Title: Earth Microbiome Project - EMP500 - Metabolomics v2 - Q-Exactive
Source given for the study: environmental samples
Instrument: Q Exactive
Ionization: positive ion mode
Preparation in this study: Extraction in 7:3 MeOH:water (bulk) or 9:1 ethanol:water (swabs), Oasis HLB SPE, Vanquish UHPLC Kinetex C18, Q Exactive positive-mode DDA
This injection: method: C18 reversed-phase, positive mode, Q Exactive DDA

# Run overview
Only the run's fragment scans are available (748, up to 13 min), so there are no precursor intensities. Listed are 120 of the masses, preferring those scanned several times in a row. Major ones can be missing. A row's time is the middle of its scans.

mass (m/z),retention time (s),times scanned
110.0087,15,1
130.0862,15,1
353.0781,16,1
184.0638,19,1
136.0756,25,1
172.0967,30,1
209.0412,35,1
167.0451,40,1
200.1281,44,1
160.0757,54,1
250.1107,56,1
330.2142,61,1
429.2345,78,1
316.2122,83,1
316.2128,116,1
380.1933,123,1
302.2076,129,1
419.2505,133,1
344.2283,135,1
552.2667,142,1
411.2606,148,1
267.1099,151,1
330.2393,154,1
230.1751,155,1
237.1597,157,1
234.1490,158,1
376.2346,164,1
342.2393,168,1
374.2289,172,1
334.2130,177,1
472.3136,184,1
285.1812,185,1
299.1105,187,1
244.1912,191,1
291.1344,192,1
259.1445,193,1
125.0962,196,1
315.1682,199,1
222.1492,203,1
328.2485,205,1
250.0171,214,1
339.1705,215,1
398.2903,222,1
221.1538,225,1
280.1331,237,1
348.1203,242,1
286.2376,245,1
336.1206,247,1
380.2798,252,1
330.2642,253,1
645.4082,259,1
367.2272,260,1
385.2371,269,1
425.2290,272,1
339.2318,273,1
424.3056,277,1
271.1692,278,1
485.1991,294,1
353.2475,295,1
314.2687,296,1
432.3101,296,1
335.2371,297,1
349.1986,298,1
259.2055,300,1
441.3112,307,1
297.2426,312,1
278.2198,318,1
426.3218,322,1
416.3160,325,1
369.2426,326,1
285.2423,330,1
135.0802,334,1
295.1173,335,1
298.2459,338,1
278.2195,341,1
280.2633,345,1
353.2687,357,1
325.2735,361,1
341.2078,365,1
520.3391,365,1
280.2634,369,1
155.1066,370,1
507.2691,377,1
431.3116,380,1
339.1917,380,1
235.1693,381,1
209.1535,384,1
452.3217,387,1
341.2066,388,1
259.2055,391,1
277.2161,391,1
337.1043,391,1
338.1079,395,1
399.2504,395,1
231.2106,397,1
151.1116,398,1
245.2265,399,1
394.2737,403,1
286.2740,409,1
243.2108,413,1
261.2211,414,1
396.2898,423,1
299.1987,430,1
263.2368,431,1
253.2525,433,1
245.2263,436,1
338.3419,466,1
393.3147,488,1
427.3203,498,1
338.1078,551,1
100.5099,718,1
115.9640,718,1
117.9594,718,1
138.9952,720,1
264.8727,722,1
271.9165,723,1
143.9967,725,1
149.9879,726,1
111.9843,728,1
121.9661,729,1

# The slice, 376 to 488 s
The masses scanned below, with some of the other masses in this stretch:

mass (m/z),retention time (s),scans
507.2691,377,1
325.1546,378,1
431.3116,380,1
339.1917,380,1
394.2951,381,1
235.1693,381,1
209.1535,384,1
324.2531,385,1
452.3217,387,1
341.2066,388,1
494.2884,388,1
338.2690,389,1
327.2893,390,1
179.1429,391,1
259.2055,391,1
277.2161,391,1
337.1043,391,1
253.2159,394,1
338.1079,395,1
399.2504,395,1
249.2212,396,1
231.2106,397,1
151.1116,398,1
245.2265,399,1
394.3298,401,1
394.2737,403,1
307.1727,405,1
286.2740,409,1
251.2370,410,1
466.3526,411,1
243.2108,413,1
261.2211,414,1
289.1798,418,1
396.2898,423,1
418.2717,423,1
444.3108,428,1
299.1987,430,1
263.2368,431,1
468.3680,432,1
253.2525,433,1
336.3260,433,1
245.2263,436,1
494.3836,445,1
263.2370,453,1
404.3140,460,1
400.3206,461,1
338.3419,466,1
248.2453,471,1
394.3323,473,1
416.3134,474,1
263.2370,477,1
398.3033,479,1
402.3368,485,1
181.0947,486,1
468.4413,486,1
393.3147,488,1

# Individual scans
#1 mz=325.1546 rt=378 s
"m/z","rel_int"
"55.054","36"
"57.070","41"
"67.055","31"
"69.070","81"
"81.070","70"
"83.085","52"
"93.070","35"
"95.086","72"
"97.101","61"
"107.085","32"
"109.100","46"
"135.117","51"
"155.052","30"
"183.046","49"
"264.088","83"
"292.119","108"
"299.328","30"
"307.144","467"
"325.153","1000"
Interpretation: Tentative composition C19H21N2O3+.
Fragment ions:
  325.153: C19H21N2O3+ (precursor)
  307.144: C19H19N2O2+ (loss of H2O)
  135.117: C10H15+
  109.100: C8H13+
  107.085: C8H11+
  97.101: C7H13+
  95.086: C7H11+
  93.070: C7H9+
  83.085: C6H11+
  81.070: C6H9+
  69.070: C5H9+
  67.055: C5H7+
  57.070: C4H9+
  55.054: C4H7+

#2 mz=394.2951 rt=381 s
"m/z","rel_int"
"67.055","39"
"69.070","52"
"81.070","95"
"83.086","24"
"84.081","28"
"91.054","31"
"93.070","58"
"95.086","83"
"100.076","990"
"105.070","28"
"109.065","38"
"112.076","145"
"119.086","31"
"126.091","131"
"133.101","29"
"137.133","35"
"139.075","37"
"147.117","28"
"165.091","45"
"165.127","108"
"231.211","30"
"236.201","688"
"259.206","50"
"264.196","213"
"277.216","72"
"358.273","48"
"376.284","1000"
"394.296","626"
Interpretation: Composition C23H40NO4+; not identified further.
Fragment ions:
  394.296: C23H40NO4+ (precursor)
  376.284: C23H38NO3+ (loss of H2O)
  358.273: C23H36NO2+ (loss of 2 H2O)
  277.216: C18H29O2+
  264.196: C16H26NO2+
  259.206: C18H27O+
  236.201: C15H26NO+
  165.127: C11H17O+
  165.091: C10H13O2+
  126.091: C7H12NO+
  112.076: C6H10NO+
  100.076: C5H10NO+
  95.086: C7H11+
  93.070: C7H9+
  81.070: C6H9+
  69.070: C5H9+

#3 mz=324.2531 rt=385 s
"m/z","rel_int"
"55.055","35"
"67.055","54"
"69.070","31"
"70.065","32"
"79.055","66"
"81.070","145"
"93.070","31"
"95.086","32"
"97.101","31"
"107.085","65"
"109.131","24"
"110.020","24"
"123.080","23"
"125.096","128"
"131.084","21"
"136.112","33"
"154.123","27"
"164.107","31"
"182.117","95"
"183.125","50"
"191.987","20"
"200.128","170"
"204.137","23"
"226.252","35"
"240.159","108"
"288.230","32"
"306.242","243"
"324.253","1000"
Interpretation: Composition C19H34NO3+; not identified further.
Fragment ions:
  324.253: C19H34NO3+ (precursor)
  306.242: C19H32NO2+ (loss of H2O)
  240.159: C13H22NO3+ (loss of C6H12)
  226.252: C15H32N+ (loss of C4H2O3)
  200.128: C10H18NO3+
  182.117: C10H16NO2+
  164.107: C10H14NO+
  154.123: C9H16NO+
  136.112: C9H14N+
  125.096: C8H13O+
  123.080: C8H11O+
  107.085: C8H11+
  97.101: C7H13+
  95.086: C7H11+
  93.070: C7H9+
  81.070: C6H9+
  79.055: C6H7+
  70.065: C4H8N+
  69.070: C5H9+
  67.055: C5H7+
  55.055: C4H7+

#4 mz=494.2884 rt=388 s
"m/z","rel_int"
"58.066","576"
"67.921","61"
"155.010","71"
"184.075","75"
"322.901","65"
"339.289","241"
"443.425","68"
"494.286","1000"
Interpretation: Tentative composition C28H41NNaO5+. Another ion of the same compound would help confirm this.
Fragment ions:
  494.286: C28H41NNaO5+ (precursor)
  184.075: C12H10NO+
  58.066: C3H8N+

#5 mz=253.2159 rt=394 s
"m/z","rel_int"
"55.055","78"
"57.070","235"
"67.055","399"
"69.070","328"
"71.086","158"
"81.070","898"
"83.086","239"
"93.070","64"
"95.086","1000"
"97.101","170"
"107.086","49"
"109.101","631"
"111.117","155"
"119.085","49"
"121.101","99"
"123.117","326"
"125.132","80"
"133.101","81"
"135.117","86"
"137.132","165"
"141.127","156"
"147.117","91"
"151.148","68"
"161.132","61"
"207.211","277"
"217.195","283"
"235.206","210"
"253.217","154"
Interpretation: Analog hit: 8-hydroxy-8-(3-octyloxiran-2-yl)octanoic acid | CCCCCCCCC1OC1C(O)CCCCCCC(=O)O | [M+H-2H2O]+ | delta -26.0157 | -C2H2. Ion formula C16H29O2+. Treat the relationship as a lead only.
Fragment ions:
  253.217: C16H29O2+ (precursor)
  235.206: C16H27O+ (loss of H2O)
  217.195: C16H25+ (loss of 2 H2O)
  207.211: C15H27+ (loss of CH2O2)
  151.148: C11H19+
  141.127: C9H17O+
  137.132: C10H17+
  135.117: C10H15+
  133.101: C10H13+
  125.132: C9H17+
  123.117: C9H15+
  121.101: C9H13+
  119.085: C9H11+
  111.117: C8H15+
  109.101: C8H13+
  107.086: C8H11+
  97.101: C7H13+
  95.086: C7H11+
  93.070: C7H9+
  83.086: C6H11+
  81.070: C6H9+
  71.086: C5H11+
  69.070: C5H9+
  67.055: C5H7+
  57.070: C4H9+
  55.055: C4H7+

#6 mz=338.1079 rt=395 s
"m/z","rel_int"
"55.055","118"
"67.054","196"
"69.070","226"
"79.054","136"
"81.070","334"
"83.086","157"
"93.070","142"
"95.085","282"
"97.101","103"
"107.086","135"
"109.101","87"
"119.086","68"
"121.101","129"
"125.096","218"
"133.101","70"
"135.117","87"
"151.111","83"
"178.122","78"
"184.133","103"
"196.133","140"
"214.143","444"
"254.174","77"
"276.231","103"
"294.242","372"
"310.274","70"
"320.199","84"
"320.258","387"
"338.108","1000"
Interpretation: Tentative composition C18H18NaO5+. The selected precursor is its M+1 isotope peak.

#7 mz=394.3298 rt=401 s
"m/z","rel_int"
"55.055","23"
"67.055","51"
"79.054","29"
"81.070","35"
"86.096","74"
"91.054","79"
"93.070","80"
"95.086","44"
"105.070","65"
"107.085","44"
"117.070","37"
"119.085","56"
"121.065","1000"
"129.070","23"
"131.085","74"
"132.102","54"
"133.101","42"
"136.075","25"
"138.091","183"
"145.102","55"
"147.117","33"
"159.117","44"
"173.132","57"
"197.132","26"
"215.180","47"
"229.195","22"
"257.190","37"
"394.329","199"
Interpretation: Tentative composition C22H45NNaO3+. Another ion of the same compound would help confirm this.
Fragment ions:
  394.329: C22H45NNaO3+ (precursor)
  215.180: C16H23+
  173.132: C13H17+
  159.117: C12H15+
  145.102: C11H13+
  138.091: C8H12NO+
  133.101: C10H13+
  132.102: C6H14NO2+
  131.085: C10H11+
  121.065: C8H9O+
  119.085: C9H11+
  107.085: C8H11+
  105.070: C8H9+
  95.086: C7H11+
  93.070: C7H9+
  91.054: C7H7+
  86.096: C5H12N+
  67.055: C5H7+

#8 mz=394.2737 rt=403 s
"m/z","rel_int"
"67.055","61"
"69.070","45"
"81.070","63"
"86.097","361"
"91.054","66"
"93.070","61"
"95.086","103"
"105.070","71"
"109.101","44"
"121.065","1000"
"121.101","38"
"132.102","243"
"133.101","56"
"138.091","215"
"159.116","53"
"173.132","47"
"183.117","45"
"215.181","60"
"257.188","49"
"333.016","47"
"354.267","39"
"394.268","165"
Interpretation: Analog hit: FA 18:3 amide of tyramine | [M+H]+ | delta -4.0313 | -H4. Formula C26H35NO2, [M+H]+. The scaffold is a hypothesis.
Fragment ions:
  173.132: C13H17+
  159.116: C12H15+
  138.091: C8H12NO+
  133.101: C10H13+
  121.101: C9H13+
  121.065: C8H9O+
  109.101: C8H13+
  105.070: C8H9+
  95.086: C7H11+
  93.070: C7H9+
  91.054: C7H7+
  81.070: C6H9+
  69.070: C5H9+
  67.055: C5H7+

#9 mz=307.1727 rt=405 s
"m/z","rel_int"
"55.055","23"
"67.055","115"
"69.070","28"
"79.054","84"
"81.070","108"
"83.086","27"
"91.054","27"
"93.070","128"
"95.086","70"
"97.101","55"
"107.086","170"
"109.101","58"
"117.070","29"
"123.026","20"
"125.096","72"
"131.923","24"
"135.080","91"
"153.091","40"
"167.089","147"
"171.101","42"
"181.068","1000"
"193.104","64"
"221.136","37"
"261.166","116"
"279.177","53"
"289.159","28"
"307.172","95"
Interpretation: Composition C18H27O2S+; not identified further. Likely class: Organooxygen compounds.
Fragment ions:
  307.172: C18H27O2S+ (precursor)
  279.177: C17H27OS+ (loss of CO)
  193.104: C12H17S+
  181.068: C10H13OS+
  167.089: C10H15S+
  153.091: C9H13O2+
  135.080: C9H11O+
  125.096: C8H13O+
  109.101: C8H13+
  107.086: C8H11+
  97.101: C7H13+
  95.086: C7H11+
  93.070: C7H9+
  81.070: C6H9+
  79.054: C6H7+
  67.055: C5H7+

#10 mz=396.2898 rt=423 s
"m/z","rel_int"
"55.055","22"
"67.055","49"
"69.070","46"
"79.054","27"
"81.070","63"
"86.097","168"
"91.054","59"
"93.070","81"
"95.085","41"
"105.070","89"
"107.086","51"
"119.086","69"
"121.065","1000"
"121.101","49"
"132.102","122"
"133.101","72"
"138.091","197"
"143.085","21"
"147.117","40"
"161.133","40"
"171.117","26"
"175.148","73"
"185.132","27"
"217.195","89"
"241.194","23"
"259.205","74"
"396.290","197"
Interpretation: Likely formula C26H37NO2 ([M+H]+, ion C26H38NO2+). Likely class: Phenols.
Fragment ions:
  396.290: C26H38NO2+ (precursor)
  259.205: C18H27O+
  217.195: C16H25+
  175.148: C13H19+
  161.133: C12H17+
  138.091: C8H12NO+
  133.101: C10H13+
  132.102: C6H14NO2+
  121.101: C9H13+
  121.065: C8H9O+
  119.086: C9H11+
  107.086: C8H11+
  105.070: C8H9+
  95.085: C7H11+
  93.070: C7H9+
  91.054: C7H7+
  86.097: C5H12N+
  81.070: C6H9+
  69.070: C5H9+
  67.055: C5H7+

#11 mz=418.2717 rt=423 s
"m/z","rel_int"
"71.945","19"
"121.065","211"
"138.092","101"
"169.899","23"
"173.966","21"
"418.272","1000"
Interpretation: Elutes with scan 10, and together they fit one molecule, C26H37NO2, as [M+H]+ there and [M+Na]+ here. That would make the ion C26H37NNaO2+.
Fragment ions:
  418.272: C26H37NNaO2+ (precursor)
  138.092: C8H12NO+
  121.065: C8H9O+

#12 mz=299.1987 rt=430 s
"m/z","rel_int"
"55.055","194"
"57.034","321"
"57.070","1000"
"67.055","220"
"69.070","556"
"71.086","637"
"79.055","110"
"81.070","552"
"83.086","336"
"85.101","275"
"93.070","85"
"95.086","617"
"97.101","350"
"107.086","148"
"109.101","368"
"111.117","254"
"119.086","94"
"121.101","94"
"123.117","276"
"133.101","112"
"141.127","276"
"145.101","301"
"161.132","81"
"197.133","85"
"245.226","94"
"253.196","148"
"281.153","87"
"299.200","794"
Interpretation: Fragments with one fitting formula: 145.101 C11H13+, 141.127 C9H17O+, 133.101 C10H13+, 123.117 C9H15+, 121.101 C9H13+, 119.086 C9H11+, 111.117 C8H15+, 109.101 C8H13+, 107.086 C8H11+, 97.101 C7H13+, 95.086 C7H11+, 93.070 C7H9+, 85.101 C6H13+, 83.086 C6H11+, 81.070 C6H9+, 79.055 C6H7+, 71.086 C5H11+, 69.070 C5H9+, 67.055 C5H7+, 57.070 C4H9+, 57.034 C3H5O+, 55.055 C4H7+. No formula scored well. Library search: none.

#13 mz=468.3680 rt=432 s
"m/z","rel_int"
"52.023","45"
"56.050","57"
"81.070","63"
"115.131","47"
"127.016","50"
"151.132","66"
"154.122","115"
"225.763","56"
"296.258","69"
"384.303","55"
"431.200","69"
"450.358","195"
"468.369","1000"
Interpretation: Tentative composition C27H50NO5+.
Fragment ions:
  468.369: C27H50NO5+ (precursor)
  450.358: C27H48NO4+ (loss of H2O)
  384.303: C26H40O2+•
  296.258: C18H34NO2+
  154.122: C9H16NO+
  81.070: C6H9+
  56.050: C3H6N+

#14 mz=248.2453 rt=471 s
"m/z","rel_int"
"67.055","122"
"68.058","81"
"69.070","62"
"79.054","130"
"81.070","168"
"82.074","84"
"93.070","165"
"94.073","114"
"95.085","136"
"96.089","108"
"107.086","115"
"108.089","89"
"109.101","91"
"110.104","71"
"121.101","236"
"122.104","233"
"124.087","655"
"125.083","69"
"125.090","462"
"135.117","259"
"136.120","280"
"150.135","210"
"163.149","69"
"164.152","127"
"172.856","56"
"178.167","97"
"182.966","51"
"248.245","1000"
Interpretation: No formula scored well. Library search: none.

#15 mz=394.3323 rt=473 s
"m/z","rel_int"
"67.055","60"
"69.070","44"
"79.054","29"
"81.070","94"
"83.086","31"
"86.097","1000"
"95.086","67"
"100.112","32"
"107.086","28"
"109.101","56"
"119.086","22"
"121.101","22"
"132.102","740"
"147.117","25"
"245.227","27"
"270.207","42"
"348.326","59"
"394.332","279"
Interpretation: Probably FA 18:2 amide of leucine, C24H43NO3, as [M+H]+.
Fragment ions:
  394.332: C24H44NO3+ (precursor)
  348.326: C23H42NO+ (loss of CH2O2)
  270.207: C15H28NO3+
  132.102: C6H14NO2+
  109.101: C8H13+
  95.086: C7H11+
  86.097: C5H12N+
  81.070: C6H9+
  69.070: C5H9+
  67.055: C5H7+

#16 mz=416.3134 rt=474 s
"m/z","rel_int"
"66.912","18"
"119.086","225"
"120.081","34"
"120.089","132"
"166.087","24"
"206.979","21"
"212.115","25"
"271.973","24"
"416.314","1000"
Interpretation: Comes out with scan 15, and the two masses fit one molecule, C24H43NO3, as [M+H]+ there and [M+Na]+ here. That would make the ion C24H43NNaO3+.
Fragment ions:
  416.314: C24H43NNaO3+ (precursor)
  166.087: C9H12NO2+
  120.081: C8H10N+
  119.086: C9H11+

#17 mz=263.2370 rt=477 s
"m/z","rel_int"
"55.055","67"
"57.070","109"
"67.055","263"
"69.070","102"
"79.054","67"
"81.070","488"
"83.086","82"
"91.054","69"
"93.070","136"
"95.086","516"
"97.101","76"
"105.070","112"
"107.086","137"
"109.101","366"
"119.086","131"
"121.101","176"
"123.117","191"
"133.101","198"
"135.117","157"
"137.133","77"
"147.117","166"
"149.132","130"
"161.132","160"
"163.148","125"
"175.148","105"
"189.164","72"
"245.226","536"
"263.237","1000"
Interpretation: Composition C18H31O+; not identified further. Likely class: Fatty Acyls.
Fragment ions:
  263.237: C18H31O+ (precursor)
  245.226: C18H29+ (loss of H2O)
  189.164: C14H21+ (loss of C4H10O)
  175.148: C13H19+ (loss of C5H12O)
  163.148: C12H19+
  161.132: C12H17+
  149.132: C11H17+
  147.117: C11H15+
  137.133: C10H17+
  135.117: C10H15+
  133.101: C10H13+
  123.117: C9H15+
  121.101: C9H13+
  119.086: C9H11+
  109.101: C8H13+
  107.086: C8H11+
  105.070: C8H9+
  97.101: C7H13+
  95.086: C7H11+
  93.070: C7H9+
  91.054: C7H7+
  83.086: C6H11+
  81.070: C6H9+
  79.054: C6H7+
  69.070: C5H9+
  67.055: C5H7+
  57.070: C4H9+
  55.055: C4H7+

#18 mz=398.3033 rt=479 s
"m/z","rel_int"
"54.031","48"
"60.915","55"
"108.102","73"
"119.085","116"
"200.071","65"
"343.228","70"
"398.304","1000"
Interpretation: Composition C24H41NNaO2+; not identified further. Another ion of the same compound would help confirm this.

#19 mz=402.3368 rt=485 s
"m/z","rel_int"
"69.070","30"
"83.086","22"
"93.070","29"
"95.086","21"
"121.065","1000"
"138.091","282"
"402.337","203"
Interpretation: Likely formula C26H43NO2 ([M+H]+, ion C26H44NO2+). Likely class: Phenols.
Fragment ions:
  402.337: C26H44NO2+ (precursor)
  138.091: C8H12NO+
  121.065: C8H9O+

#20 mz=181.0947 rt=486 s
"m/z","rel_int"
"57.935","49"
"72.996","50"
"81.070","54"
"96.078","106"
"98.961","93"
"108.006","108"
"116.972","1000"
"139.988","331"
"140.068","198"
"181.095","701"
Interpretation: Tentative composition C7H14N2NaO2+. Some main peaks are unassigned, so the spectrum may be mixed.

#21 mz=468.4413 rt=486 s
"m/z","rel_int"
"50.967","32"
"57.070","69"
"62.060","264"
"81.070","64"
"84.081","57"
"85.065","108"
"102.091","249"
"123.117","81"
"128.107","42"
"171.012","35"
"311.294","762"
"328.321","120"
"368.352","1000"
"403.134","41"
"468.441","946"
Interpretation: [M+H]+ of C29H57NO3; probably CCCCCCCCCCCCCCCCCC(=O)OCCN1C(C)(C)CC(O)CC1(C)C or a near isomer. Likely class: Fatty Acyls.
Fragment ions:
  468.441: C29H58NO3+ (precursor)
  368.352: C23H46NO2+
  328.321: C20H42NO2+
  311.294: C20H39O2+
  128.107: C7H14NO+
  123.117: C9H15+
  102.091: C5H12NO+
  85.065: C5H9O+
  84.081: C5H10N+
  81.070: C6H9+
  62.060: C2H8NO+
  57.070: C4H9+

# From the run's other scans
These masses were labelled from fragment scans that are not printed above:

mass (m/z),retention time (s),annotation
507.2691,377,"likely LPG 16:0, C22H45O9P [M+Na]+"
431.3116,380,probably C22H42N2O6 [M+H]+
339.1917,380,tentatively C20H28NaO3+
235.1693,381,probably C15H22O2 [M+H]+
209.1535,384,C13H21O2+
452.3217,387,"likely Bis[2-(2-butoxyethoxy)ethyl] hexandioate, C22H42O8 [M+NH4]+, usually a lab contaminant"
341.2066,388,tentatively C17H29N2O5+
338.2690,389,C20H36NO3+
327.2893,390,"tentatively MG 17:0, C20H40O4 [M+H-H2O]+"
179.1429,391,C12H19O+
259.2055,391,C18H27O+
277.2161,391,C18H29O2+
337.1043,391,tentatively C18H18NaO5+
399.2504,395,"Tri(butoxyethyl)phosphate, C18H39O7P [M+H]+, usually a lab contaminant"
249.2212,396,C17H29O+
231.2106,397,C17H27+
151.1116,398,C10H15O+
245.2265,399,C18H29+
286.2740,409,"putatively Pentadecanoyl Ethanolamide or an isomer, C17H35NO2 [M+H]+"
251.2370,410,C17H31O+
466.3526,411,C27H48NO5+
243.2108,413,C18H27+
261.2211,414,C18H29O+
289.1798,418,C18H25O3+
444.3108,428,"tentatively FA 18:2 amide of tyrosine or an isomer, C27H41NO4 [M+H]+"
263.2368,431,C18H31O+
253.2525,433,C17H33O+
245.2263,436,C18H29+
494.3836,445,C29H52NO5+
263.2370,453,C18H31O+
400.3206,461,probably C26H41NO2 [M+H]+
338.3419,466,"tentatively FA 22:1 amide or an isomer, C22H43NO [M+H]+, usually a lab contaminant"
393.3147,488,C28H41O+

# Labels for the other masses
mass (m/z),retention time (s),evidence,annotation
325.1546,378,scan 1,tentatively C19H21N2O3+
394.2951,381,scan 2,C23H40NO4+
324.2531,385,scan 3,C19H34NO3+
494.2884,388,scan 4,tentatively C28H41NNaO5+
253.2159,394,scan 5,C16H29O2+
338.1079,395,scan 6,perhaps an isotope peak of C18H18NaO5+
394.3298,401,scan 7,tentatively C22H45NNaO3+
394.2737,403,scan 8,probably C26H35NO2 [M+H]+
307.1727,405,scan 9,C18H27O2S+
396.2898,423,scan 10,probably C26H37NO2 [M+H]+
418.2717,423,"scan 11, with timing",probably [M+Na]+ of the molecule that gives 396.2898 (C26H37NO2)
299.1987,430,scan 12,unlabelled
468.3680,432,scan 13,tentatively C27H50NO5+
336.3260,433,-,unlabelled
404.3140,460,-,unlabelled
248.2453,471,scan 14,unlabelled
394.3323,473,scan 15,"likely FA 18:2 amide of leucine, C24H43NO3 [M+H]+"
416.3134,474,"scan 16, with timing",probably [M+Na]+ of the molecule that gives 394.3323 (likely FA 18:2 amide of leucine)
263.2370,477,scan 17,C18H31O+
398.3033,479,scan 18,probably C24H41NNaO2+
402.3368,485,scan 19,probably C26H43NO2 [M+H]+
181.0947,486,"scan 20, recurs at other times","tentatively C7H14N2NaO2+ (the spectrum may be mixed) (perhaps background, or a peak's tail)"
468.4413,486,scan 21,"likely CCCCCCCCCCCCCCCCCC(=O)OCCN1C(C)(C)CC(O)CC1(C)C or an isomer, C29H57NO3 [M+H]+, usually a lab contaminant"

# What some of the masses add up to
- At 423 s, 2 masses probably come from one molecule, C26H37NO2: 396.2898 [M+H]+ and 418.2717 [M+Na]+.
- At 473 s, 2 masses probably come from one molecule, likely FA 18:2 amide of leucine (C24H43NO3): 394.3323 [M+H]+ and 416.3134 [M+Na]+.